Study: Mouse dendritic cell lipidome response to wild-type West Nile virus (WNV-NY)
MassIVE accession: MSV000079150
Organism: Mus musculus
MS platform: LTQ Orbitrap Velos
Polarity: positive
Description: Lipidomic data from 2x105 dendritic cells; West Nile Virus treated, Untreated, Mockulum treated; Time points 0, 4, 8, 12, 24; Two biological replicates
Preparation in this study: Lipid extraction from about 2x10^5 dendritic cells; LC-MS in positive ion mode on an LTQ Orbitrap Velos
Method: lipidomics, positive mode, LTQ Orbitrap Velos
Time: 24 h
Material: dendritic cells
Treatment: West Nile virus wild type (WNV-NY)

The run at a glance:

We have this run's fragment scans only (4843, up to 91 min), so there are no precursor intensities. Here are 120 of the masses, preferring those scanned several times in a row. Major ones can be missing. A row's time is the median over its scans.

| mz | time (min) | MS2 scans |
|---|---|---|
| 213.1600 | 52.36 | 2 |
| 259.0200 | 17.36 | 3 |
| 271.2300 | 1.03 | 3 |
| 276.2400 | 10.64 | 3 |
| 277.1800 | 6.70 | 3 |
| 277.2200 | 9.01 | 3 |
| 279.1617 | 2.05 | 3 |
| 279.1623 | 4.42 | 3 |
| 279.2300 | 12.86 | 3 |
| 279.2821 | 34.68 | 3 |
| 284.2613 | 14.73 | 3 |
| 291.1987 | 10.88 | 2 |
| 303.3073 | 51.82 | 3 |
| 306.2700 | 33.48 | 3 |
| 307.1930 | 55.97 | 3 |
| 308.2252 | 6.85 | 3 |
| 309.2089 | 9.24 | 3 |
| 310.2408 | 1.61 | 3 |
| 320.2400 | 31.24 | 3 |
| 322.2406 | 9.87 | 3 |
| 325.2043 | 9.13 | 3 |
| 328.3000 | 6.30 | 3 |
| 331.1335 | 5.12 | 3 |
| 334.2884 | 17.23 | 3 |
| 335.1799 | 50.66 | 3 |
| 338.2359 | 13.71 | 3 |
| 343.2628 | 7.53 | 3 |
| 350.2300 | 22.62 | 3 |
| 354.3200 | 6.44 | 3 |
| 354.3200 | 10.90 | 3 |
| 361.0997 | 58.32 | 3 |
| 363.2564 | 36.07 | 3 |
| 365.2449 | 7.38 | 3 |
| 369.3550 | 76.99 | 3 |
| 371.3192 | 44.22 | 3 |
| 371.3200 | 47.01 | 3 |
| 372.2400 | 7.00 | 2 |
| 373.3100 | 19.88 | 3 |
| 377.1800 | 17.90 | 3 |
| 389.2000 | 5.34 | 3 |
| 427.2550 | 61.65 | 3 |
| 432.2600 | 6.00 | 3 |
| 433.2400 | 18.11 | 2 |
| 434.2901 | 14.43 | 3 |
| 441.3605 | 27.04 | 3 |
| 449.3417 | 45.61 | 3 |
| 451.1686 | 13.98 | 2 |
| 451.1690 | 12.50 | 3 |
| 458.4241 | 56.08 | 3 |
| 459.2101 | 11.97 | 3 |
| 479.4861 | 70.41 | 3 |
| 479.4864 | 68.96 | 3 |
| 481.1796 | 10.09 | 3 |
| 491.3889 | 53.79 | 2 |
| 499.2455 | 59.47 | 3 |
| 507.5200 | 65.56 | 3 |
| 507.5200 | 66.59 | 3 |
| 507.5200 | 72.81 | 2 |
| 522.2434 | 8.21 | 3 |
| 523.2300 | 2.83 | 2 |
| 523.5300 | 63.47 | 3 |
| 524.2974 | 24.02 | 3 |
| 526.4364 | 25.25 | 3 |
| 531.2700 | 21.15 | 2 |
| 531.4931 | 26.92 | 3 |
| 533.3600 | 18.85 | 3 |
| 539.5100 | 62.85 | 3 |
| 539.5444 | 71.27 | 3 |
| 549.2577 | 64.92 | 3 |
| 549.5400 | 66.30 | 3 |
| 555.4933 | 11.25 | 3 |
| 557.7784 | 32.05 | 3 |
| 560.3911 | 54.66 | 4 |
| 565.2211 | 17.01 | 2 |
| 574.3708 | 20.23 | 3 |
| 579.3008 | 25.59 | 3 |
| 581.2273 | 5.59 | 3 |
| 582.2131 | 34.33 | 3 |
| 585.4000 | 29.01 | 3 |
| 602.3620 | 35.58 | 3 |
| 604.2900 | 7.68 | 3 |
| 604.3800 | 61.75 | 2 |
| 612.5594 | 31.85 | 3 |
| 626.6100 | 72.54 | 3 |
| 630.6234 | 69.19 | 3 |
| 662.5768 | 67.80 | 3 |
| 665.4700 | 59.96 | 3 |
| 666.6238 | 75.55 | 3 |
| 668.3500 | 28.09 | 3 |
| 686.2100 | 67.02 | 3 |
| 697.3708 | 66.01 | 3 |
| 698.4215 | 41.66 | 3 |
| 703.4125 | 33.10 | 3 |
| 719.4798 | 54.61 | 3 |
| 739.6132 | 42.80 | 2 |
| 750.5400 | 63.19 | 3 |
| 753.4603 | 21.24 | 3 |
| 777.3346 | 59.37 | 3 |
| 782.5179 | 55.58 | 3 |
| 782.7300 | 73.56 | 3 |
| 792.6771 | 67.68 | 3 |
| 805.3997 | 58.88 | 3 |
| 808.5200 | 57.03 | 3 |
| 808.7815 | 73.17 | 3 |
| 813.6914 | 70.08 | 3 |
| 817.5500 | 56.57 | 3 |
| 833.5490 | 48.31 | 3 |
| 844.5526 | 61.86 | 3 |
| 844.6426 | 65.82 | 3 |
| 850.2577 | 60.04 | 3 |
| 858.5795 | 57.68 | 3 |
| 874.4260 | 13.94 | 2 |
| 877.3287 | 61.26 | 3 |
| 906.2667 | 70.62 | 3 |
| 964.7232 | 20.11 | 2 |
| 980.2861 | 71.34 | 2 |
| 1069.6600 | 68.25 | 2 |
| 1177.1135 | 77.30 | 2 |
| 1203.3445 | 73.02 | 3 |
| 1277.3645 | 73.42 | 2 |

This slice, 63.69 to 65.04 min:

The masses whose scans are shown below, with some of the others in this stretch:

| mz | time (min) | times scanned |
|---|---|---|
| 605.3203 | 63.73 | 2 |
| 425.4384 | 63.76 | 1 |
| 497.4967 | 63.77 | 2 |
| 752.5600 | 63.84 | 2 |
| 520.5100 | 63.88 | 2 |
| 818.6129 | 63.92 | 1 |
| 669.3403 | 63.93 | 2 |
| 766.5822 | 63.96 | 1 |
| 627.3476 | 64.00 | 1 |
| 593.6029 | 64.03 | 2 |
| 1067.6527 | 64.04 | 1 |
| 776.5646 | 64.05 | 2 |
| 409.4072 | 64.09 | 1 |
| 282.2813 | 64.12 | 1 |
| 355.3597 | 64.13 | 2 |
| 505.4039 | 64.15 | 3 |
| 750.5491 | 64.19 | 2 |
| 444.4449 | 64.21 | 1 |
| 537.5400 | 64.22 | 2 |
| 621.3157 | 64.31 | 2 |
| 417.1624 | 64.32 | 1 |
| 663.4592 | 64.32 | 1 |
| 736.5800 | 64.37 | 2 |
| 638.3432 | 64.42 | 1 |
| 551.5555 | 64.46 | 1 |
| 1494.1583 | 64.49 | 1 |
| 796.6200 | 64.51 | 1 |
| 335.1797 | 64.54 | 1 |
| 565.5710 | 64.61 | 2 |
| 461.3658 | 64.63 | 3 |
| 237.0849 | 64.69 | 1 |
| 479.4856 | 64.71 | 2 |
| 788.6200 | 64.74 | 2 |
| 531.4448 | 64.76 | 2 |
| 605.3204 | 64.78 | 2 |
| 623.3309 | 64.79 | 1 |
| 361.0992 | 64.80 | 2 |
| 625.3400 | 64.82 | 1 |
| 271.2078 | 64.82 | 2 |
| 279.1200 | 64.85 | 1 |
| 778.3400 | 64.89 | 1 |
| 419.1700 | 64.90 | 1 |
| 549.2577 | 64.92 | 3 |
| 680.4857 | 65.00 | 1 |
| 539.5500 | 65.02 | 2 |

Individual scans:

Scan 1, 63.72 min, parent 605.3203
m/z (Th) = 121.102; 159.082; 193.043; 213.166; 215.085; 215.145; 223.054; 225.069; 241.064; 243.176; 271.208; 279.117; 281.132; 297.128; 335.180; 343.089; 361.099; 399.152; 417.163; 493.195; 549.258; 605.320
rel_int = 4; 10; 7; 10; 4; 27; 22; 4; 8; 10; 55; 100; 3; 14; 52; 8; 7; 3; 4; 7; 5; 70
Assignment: [M+H]+ of Bis (2,4-di-tert-butylphenyl) pentaerythritol diphosphite (C33H50O6P2); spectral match. CC(C)(C)c1ccc(OP2OCC3(CO2)COP(Oc2ccc(C(C)(C)C)cc2C(C)(C)C)OC3)c(C(C)(C)C)c1.
Fragment ions: m/z 159.082 C11H11O+ | m/z 213.166 C16H21+ | m/z 215.145 C15H19O+ | m/z 223.054 C11H12O3P+ | m/z 243.176 C17H23O+ | m/z 271.208 C19H27O+ | m/z 279.117 C15H20O3P+ | m/z 335.180 C19H28O3P+ | m/z 605.320 precursor

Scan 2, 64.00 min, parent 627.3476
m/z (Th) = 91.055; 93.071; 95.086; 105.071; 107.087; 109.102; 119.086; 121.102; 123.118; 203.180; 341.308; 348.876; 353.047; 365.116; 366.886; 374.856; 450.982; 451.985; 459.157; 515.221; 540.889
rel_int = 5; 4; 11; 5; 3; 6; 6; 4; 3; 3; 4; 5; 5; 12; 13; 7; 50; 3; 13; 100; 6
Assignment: By mass alone: 119.086 C9H11+, 109.102 C8H13+, 95.086 C7H11+.

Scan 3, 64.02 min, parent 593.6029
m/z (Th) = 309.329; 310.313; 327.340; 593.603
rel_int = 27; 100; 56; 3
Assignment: [M+H]+ of C38H76N2O2; probably CCCCCCCCCCCCCCCCCC(=O)NCCNC(=O)CCCCCCCCCCCCCCCCC or a near isomer. Estimated probability 0.75. Class: Fatty Acyls.
Fragment ions: m/z 309.329 C20H41N2+ | m/z 310.313 C20H40NO+ | m/z 327.340 C20H43N2O+ | m/z 593.603 precursor

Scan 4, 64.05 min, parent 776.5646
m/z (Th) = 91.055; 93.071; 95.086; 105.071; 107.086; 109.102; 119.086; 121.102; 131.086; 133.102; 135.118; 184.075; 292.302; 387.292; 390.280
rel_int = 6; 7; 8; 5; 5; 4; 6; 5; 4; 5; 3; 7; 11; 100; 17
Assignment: Ion formula C45H79NO7P+; adduct and structure open. Estimated probability 1.00. Class: Glycerophospholipids.
Fragment ions: m/z 91.055 C7H7+ | m/z 93.071 C7H9+ | m/z 95.086 C7H11+ | m/z 105.071 C8H9+ | m/z 107.086 C8H11+ | m/z 109.102 C8H13+ | m/z 119.086 C9H11+ | m/z 121.102 C9H13+ | m/z 131.086 C10H11+ | m/z 133.102 C10H13+ | m/z 184.075 C5H15NO4P+ | m/z 292.302 C20H38N+ | m/z 387.292 C25H39O3+ | m/z 390.280 C20H41NO4P+

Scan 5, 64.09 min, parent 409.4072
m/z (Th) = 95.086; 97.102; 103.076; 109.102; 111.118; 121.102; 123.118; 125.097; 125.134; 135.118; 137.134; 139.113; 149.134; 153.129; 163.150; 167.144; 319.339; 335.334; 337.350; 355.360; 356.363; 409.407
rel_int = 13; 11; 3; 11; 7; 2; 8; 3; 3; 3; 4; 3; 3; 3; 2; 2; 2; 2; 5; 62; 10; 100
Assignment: Formula candidates: C27H53O2+ 0.83. Top candidate: [M+H]+ of C27H52O2. If C27H53O2+: peaks explained: 355.360 C23H47O2+, 337.350 C23H45O+, 153.129 C10H17O+, 149.134 C11H17+, 139.113 C9H15O+, 137.134 C10H17+, 135.118 C10H15+, 125.134 C9H17+, 125.097 C8H13O+, 123.118 C9H15+, 111.118 C8H15+, 109.102 C8H13+, 103.076 C5H11O2+, 97.102 C7H13+, 95.086 C7H11+.

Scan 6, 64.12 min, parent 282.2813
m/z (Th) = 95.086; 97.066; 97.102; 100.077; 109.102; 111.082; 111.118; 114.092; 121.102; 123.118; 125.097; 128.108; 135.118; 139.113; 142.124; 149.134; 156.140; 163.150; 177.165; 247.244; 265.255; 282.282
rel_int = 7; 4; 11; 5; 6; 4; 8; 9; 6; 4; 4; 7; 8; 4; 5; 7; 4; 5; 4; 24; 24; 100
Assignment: Tentatively the lipid FA 18:1 amide (C18H35NO, [M+H]+). Estimated probability 0.50.
Fragment ions: m/z 95.086 C7H11+ | m/z 97.066 C6H9O+ | m/z 97.102 C7H13+ | m/z 100.077 C5H10NO+ | m/z 109.102 C8H13+ | m/z 111.082 C7H11O+ | m/z 111.118 C8H15+ | m/z 114.092 C6H12NO+ | m/z 121.102 C9H13+ | m/z 123.118 C9H15+ | m/z 125.097 C8H13O+ | m/z 128.108 C7H14NO+ | m/z 135.118 C10H15+ | m/z 139.113 C9H15O+ | m/z 142.124 C8H16NO+ | m/z 149.134 C11H17+ | m/z 156.140 C9H18NO+ | m/z 247.244 C18H31+ | m/z 265.255 C18H33O+ | m/z 282.282 precursor

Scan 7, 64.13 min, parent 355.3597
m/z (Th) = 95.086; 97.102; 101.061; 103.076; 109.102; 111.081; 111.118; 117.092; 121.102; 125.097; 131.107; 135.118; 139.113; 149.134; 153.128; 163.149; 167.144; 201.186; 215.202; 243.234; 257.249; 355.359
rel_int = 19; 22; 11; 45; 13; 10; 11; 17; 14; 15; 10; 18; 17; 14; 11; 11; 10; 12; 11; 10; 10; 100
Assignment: Ion formula C23H47O2+; adduct and structure open. Estimated probability 0.99.
Fragment ions: m/z 95.086 C7H11+ | m/z 97.102 C7H13+ | m/z 101.061 C5H9O2+ | m/z 103.076 C5H11O2+ | m/z 109.102 C8H13+ | m/z 111.081 C7H11O+ | m/z 111.118 C8H15+ | m/z 117.092 C6H13O2+ | m/z 121.102 C9H13+ | m/z 125.097 C8H13O+ | m/z 131.107 C7H15O2+ | m/z 135.118 C10H15+ | m/z 139.113 C9H15O+ | m/z 149.134 C11H17+ | m/z 153.128 C10H17O+ | m/z 163.149 C12H19+ | m/z 167.144 C11H19O+ | m/z 201.186 C12H25O2+ | m/z 215.202 C13H27O2+ | m/z 243.234 C15H31O2+ | m/z 257.249 C16H33O2+ | m/z 355.359 precursor

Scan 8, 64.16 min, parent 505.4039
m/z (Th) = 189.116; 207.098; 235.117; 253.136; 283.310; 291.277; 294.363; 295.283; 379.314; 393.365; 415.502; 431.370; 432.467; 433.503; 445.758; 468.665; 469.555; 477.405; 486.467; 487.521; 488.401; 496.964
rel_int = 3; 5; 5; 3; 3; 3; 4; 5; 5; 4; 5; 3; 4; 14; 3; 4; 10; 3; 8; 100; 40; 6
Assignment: Tentative composition C30H53N2O4+. A better scan would help confirm this.

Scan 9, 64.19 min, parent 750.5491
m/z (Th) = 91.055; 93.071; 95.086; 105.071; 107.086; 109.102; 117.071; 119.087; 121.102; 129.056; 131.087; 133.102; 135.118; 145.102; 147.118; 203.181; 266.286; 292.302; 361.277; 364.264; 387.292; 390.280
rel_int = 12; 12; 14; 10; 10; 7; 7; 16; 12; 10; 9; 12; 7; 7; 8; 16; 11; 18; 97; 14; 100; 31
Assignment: Ion formula C43H77NO7P+; adduct and structure open. Estimated probability 1.00.
Fragment ions: m/z 91.055 C7H7+ | m/z 93.071 C7H9+ | m/z 95.086 C7H11+ | m/z 105.071 C8H9+ | m/z 107.086 C8H11+ | m/z 109.102 C8H13+ | m/z 117.071 C9H9+ | m/z 119.087 C9H11+ | m/z 121.102 C9H13+ | m/z 129.056 C6H9O3+ | m/z 131.087 C10H11+ | m/z 133.102 C10H13+ | m/z 135.118 C10H15+ | m/z 145.102 C11H13+ | m/z 147.118 C11H15+ | m/z 203.181 C15H23+ | m/z 266.286 C18H36N+ | m/z 292.302 C20H38N+ | m/z 361.277 C23H37O3+ | m/z 364.264 C18H39NO4P+ | m/z 387.292 C25H39O3+ | m/z 390.280 C20H41NO4P+

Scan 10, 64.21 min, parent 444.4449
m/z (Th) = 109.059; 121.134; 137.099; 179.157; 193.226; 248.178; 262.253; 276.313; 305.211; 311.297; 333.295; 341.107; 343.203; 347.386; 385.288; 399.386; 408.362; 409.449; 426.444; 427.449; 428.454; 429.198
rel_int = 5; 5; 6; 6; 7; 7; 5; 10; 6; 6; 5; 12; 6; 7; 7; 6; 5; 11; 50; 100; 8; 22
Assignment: Tentative composition C27H58NO3+. Some main peaks are unassigned, so the spectrum may be mixed.

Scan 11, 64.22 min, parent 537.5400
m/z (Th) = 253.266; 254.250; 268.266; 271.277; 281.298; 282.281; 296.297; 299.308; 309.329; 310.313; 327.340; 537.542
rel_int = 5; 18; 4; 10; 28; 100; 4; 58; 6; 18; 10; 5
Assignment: C34H69N2O2+; most likely C34H68N2O2 as [M+H]+. No structure assigned. Estimated probability 0.99.
Fragment ions: m/z 253.266 C16H33N2+ | m/z 254.250 C16H32NO+ | m/z 271.277 C16H35N2O+ | m/z 281.298 C18H37N2+ | m/z 282.281 C18H36NO+ | m/z 299.308 C18H39N2O+ | m/z 309.329 C20H41N2+ | m/z 310.313 C20H40NO+ | m/z 327.340 C20H43N2O+ | m/z 537.542 precursor

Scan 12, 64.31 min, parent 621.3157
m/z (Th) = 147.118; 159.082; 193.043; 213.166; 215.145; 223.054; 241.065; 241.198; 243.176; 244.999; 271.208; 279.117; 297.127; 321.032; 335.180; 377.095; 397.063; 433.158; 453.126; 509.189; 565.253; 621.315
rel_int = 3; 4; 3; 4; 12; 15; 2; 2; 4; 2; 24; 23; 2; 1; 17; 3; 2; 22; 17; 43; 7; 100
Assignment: C33H51O7P2+; most likely C33H50O7P2 as [M+H]+. No structure assigned. Estimated probability 0.96.
Fragment ions: m/z 147.118 C11H15+ | m/z 159.082 C11H11O+ | m/z 213.166 C16H21+ | m/z 215.145 C15H19O+ | m/z 223.054 C11H12O3P+ | m/z 241.065 C11H14O4P+ | m/z 241.198 C18H25+ | m/z 243.176 C17H23O+ | m/z 271.208 C19H27O+ | m/z 279.117 C15H20O3P+ | m/z 335.180 C19H28O3P+ | m/z 377.095 C15H23O7P2+ | m/z 397.063 C17H19O7P2+ | m/z 433.158 C19H31O7P2+ | m/z 453.126 C21H27O7P2+ | m/z 509.189 C25H35O7P2+ | m/z 565.253 C29H43O7P2+ | m/z 621.315 precursor

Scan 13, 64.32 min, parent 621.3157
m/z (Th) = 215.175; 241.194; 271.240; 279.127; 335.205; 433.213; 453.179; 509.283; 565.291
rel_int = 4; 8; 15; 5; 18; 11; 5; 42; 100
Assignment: C33H51O7P2+; most likely C33H50O7P2 as [M+H]+. No structure assigned. Estimated probability 0.89. Class: Benzene and substituted derivatives. A better scan would help confirm this.
Fragment ions: m/z 565.291 C30H47O6P2+
Possible structures for C33H50O7P2 [M+H]+ (probability): CC(C)(C)c1ccc(OP2OCC3(CO2)COP(=O)(Oc2ccc(C(C)(C)C)cc2C(C)(C)C)OC3)c(C(C)(C)C)c1 0.29 | CC(C)(C)c1ccc(OP2(=O)OCC3(CO2)COP(=O)(c2ccc(C(C)(C)C)cc2C(C)(C)C)OC3)c(C(C)(C)C)c1 (in silico) 0.03 | something else 0.68

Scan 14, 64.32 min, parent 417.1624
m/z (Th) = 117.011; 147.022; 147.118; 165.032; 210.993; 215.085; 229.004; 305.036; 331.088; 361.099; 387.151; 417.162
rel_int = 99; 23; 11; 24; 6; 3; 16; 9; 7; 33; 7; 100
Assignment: Tentatively CC(C)(C)c1ccc(OP2OCC3(COP(O)OC3)CO2)c(C(C)(C)C)c1 or a related isomer (C19H30O6P2, [M+H]+). Estimated probability 0.52.
Fragment ions: m/z 147.022 C5H8O3P+ | m/z 147.118 C11H15+ | m/z 210.993 C5H9O5P2+ | m/z 229.004 C5H11O6P2+ | m/z 305.036 C11H15O6P2+ | m/z 331.088 C14H21O5P2+ | m/z 361.099 C15H23O6P2+ | m/z 387.151 C18H29O5P2+ | m/z 417.162 precursor
Possible structures for C19H30O6P2 [M+H]+ (probability): CC(C)(C)c1ccc(OP2OCC3(COP(O)OC3)CO2)c(C(C)(C)C)c1 0.35 | CC(C)(C)c1cccc(C(C)(C)C)c1OP1OCC2(COP(O)OC2)CO1 (in silico) 0.03 | something else 0.62

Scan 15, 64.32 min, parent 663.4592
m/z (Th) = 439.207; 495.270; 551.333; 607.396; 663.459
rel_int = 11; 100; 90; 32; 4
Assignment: Likely Tris(2,4-di-tert-butylphenyl)phosphate, CC(C)(C)c1ccc(OP(=O)(Oc2ccc(C(C)(C)C)cc2C(C)(C)C)Oc2ccc(C(C)(C)C)cc2C(C)(C)C)c(C(C)(C)C)c1 (C42H63O4P, [M+H]+). Estimated probability 0.80. Class: Organic phosphoric acids and derivatives.
Fragment ions: m/z 439.207 C26H32O4P+ | m/z 495.270 C30H40O4P+ | m/z 551.333 C34H48O4P+ | m/z 607.396 C38H56O4P+ | m/z 663.459 precursor
Possible structures for C42H63O4P [M+H]+ (probability): Tris(2,4-di-tert-butylphenyl)phosphate, CC(C)(C)c1ccc(OP(=O)(Oc2ccc(C(C)(C)C)cc2C(C)(C)C)Oc2ccc(C(C)(C)C)cc2C(C)(C)C)c(C(C)(C)C)c1 0.80 | tris(3,5-ditert-butylphenyl) phosphate, CC(C)(C)c1cc(OP(=O)(Oc2cc(C(C)(C)C)cc(C(C)(C)C)c2)Oc2cc(C(C)(C)C)cc(C(C)(C)C)c2)cc(C(C)(C)C)c1 0.04 | something else 0.16

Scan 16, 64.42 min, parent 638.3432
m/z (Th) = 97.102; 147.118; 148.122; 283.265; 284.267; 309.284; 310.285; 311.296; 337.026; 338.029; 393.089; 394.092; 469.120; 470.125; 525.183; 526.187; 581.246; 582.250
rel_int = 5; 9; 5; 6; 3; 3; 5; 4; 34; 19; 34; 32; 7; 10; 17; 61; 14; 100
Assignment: By mass alone: 147.118 C11H15+, 97.102 C7H13+.

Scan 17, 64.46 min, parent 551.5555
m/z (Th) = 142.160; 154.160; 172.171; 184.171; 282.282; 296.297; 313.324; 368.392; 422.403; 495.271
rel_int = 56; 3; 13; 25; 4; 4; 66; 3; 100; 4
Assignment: C35H71N2O2+; most likely C35H70N2O2 as [M+H]+. No structure assigned. Estimated probability 0.99.
Fragment ions: m/z 142.160 C9H20N+ | m/z 172.171 C10H22NO+ | m/z 184.171 C11H22NO+ | m/z 282.282 C18H36NO+ | m/z 296.297 C19H38NO+ | m/z 313.324 C19H41N2O+ | m/z 422.403 C27H52NO2+

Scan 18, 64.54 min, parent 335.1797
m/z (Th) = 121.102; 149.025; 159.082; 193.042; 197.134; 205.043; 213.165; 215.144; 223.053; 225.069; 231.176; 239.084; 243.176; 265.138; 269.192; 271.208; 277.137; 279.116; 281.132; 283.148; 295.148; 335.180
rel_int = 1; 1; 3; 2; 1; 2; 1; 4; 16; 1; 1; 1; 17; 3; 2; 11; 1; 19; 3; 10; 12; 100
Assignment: Precursor loses C4H8 to 279.116. By mass alone: 121.102 C9H13+. Formula candidates: C19H28O3P+ 0.41.

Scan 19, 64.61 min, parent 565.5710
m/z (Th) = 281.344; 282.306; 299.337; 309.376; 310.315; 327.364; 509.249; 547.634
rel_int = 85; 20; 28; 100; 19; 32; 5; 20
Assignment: Ion formula C36H73N2O2+; adduct and structure open. A better scan would help confirm this. Some main peaks are unassigned, so the spectrum may be mixed.

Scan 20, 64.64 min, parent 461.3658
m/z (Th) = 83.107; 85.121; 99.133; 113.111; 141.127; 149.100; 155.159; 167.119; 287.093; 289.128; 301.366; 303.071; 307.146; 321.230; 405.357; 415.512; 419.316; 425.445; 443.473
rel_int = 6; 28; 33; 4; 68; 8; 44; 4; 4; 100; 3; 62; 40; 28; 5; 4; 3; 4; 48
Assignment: Ion formula C29H49O4+; adduct and structure open. A better scan would help confirm this. Some main peaks are unassigned, so the spectrum may be mixed.

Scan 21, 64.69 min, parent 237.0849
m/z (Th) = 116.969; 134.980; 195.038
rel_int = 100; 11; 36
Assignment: Likely calcium adduct ion: CaC8H21O3S+. Estimated probability 0.93.

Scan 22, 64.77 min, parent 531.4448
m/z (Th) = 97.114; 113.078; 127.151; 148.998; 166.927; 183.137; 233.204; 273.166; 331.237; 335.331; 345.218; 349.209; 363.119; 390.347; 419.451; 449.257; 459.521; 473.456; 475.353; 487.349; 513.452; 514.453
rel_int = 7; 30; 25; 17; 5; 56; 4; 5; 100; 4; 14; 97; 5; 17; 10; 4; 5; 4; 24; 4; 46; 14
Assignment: Tentative composition C34H59O4+. A better scan would help confirm this. Some main peaks are unassigned, so the spectrum may be mixed.

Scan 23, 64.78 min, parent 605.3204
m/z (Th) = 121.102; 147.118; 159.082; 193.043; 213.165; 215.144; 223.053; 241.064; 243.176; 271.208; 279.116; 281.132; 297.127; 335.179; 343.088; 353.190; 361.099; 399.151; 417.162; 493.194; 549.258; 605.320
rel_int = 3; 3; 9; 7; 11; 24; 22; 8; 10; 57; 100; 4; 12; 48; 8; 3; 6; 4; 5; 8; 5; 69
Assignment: Neutral formula C33H50O6P2 ([M+H]+); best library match Bis (2,4-di-tert-butylphenyl) pentaerythritol diphosphite, SMILES CC(C)(C)c1ccc(OP2OCC3(CO2)COP(Oc2ccc(C(C)(C)C)cc2C(C)(C)C)OC3)c(C(C)(C)C)c1.
Fragment ions: m/z 159.082 C11H11O+ | m/z 213.165 C16H21+ | m/z 215.144 C15H19O+ | m/z 223.053 C11H12O3P+ | m/z 243.176 C17H23O+ | m/z 271.208 C19H27O+ | m/z 279.116 C15H20O3P+ | m/z 335.179 C19H28O3P+ | m/z 605.320 precursor

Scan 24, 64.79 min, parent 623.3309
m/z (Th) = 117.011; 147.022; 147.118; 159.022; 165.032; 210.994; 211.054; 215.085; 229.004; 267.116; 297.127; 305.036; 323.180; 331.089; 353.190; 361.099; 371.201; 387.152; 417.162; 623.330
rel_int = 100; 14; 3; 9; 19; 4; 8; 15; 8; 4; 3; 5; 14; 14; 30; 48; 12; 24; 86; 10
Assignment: Tentative composition C33H53O7P2+. Another ion of the same compound would help confirm this. Estimated probability 0.88.
Fragment ions: m/z 147.022 C5H8O3P+ | m/z 159.022 C6H8O3P+ | m/z 165.032 C5H10O4P+ | m/z 211.054 C10H12O3P+ | m/z 215.085 C10H16O3P+ | m/z 229.004 C5H11O6P2+ | m/z 305.036 C11H15O6P2+ | m/z 323.180 C18H28O3P+ | m/z 331.089 C14H21O5P2+ | m/z 353.190 C19H30O4P+ | m/z 361.099 C15H23O6P2+ | m/z 387.152 C18H29O5P2+ | m/z 417.162 C19H31O6P2+ | m/z 623.330 precursor

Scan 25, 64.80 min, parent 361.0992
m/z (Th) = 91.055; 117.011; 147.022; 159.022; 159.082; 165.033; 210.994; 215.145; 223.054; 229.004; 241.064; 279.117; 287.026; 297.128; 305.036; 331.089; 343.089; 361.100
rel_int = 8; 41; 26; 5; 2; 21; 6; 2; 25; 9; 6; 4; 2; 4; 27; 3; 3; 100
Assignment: Likely calcium adduct ion: CaC17H21O6+. Estimated probability 0.58.

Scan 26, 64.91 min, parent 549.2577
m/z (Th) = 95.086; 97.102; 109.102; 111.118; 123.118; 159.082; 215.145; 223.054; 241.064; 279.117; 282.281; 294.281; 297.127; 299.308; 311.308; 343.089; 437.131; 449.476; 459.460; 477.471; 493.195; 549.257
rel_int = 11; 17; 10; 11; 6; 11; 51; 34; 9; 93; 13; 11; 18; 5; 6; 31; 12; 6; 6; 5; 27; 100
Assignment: C29H43O6P2+; most likely C29H42O6P2 as [M+H]+. No structure assigned. Estimated probability 0.81.
Fragment ions: m/z 95.086 C7H11+ | m/z 97.102 C7H13+ | m/z 109.102 C8H13+ | m/z 111.118 C8H15+ | m/z 123.118 C9H15+ | m/z 159.082 C11H11O+ | m/z 215.145 C15H19O+ | m/z 223.054 C11H12O3P+ | m/z 279.117 C15H20O3P+ | m/z 343.089 C15H21O5P2+ | m/z 437.131 C21H27O6P2+ | m/z 493.195 C25H35O6P2+ | m/z 549.257 precursor
Possible structures for C29H42O6P2 [M+H]+ (probability): CC(C)(C)c1ccc(OP2OCC3(CO2)COP(Oc2ccc(C(C)(C)C)cc2C(C)(C)C)OC3)cc1 0.29 | CC(C)(C)c1ccc(OP2OCC3(COP(Oc4ccccc4C(C)(C)C)OC3)CO2)c(C(C)(C)C)c1 0.15 | something else 0.56

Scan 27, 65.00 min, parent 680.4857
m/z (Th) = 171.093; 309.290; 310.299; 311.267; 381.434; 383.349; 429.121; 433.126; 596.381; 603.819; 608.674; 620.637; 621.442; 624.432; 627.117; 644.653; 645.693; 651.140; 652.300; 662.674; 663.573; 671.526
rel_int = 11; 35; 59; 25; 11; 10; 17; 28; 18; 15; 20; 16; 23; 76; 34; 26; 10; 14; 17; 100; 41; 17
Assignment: Tentative composition C42H67NO4P+. Another ion of the same compound would help confirm this. Some main peaks are unassigned, so the spectrum may be mixed.

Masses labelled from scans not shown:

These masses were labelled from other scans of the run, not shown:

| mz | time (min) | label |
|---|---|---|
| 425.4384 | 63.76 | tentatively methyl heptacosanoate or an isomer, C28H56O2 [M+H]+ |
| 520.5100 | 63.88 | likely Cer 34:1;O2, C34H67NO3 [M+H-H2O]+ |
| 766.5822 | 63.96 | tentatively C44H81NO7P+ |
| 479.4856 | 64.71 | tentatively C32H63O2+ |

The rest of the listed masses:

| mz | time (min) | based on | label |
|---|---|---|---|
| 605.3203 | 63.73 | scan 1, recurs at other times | putatively Bis (2,4-di-tert-butylphenyl) pentaerythritol diphosphite, C33H50O6P2 [M+H]+, usually a lab contaminant (perhaps background, or a peak's tail) |
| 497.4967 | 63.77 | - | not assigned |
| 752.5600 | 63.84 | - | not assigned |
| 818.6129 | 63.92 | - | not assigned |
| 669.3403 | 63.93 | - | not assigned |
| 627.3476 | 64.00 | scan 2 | not assigned |
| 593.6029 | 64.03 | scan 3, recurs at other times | likely CCCCCCCCCCCCCCCCCC(=O)NCCNC(=O)CCCCCCCCCCCCCCCCC or an isomer, C38H76N2O2 [M+H]+, usually a lab contaminant (perhaps background, or a peak's tail) |
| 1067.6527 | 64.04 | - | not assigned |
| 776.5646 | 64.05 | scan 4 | C45H79NO7P+ |
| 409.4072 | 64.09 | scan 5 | not assigned |
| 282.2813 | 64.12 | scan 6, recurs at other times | tentatively FA 18:1 amide, C18H35NO [M+H]+, usually a lab contaminant (perhaps background, or a peak's tail) |
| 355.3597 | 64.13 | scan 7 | C23H47O2+ |
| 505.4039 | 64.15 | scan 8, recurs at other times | tentatively C30H53N2O4+ (perhaps background, or a peak's tail) |
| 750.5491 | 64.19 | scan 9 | C43H77NO7P+ |
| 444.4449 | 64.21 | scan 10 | tentatively C27H58NO3+ (the spectrum may be mixed) |
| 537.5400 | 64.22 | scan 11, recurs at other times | probably C34H68N2O2 [M+H]+ (perhaps background, or a peak's tail) |
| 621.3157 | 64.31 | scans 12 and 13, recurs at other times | probably C33H50O7P2 [M+H]+ (perhaps background, or a peak's tail) |
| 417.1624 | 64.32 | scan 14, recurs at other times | tentatively CC(C)(C)c1ccc(OP2OCC3(COP(O)OC3)CO2)c(C(C)(C)C)c1 or an isomer, C19H30O6P2 [M+H]+, usually a lab contaminant (perhaps background, or a peak's tail) |
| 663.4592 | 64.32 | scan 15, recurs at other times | likely Tris(2,4-di-tert-butylphenyl)phosphate, C42H63O4P [M+H]+, usually a lab contaminant (perhaps background, or a peak's tail) |
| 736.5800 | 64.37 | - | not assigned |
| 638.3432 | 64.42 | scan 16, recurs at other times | not assigned (perhaps background, or a peak's tail) |
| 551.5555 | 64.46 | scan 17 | probably C35H70N2O2 [M+H]+ |
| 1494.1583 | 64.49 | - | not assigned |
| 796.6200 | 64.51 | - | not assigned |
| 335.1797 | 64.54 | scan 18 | not assigned |
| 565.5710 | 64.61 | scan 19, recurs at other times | probably C36H73N2O2+ (the spectrum may be mixed) (perhaps background, or a peak's tail) |
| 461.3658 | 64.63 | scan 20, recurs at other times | probably C29H49O4+ (the spectrum may be mixed) (perhaps background, or a peak's tail) |
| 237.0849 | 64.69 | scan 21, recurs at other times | probably a calcium adduct ion (perhaps background, or a peak's tail) |
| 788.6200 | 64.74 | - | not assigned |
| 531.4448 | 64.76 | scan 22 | tentatively C34H59O4+ (the spectrum may be mixed) |
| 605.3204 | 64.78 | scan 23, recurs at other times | putatively Bis (2,4-di-tert-butylphenyl) pentaerythritol diphosphite, C33H50O6P2 [M+H]+, usually a lab contaminant (perhaps background, or a peak's tail) |
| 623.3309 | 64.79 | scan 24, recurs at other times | tentatively C33H53O7P2+ (perhaps background, or a peak's tail) |
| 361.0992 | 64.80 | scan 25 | probably a calcium adduct ion |
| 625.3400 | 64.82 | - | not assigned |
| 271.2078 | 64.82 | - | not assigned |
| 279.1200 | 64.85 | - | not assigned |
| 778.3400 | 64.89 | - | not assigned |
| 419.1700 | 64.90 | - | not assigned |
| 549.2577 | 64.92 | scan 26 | probably C29H42O6P2 [M+H]+ |
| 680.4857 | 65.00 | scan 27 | tentatively C42H67NO4P+ (the spectrum may be mixed) |
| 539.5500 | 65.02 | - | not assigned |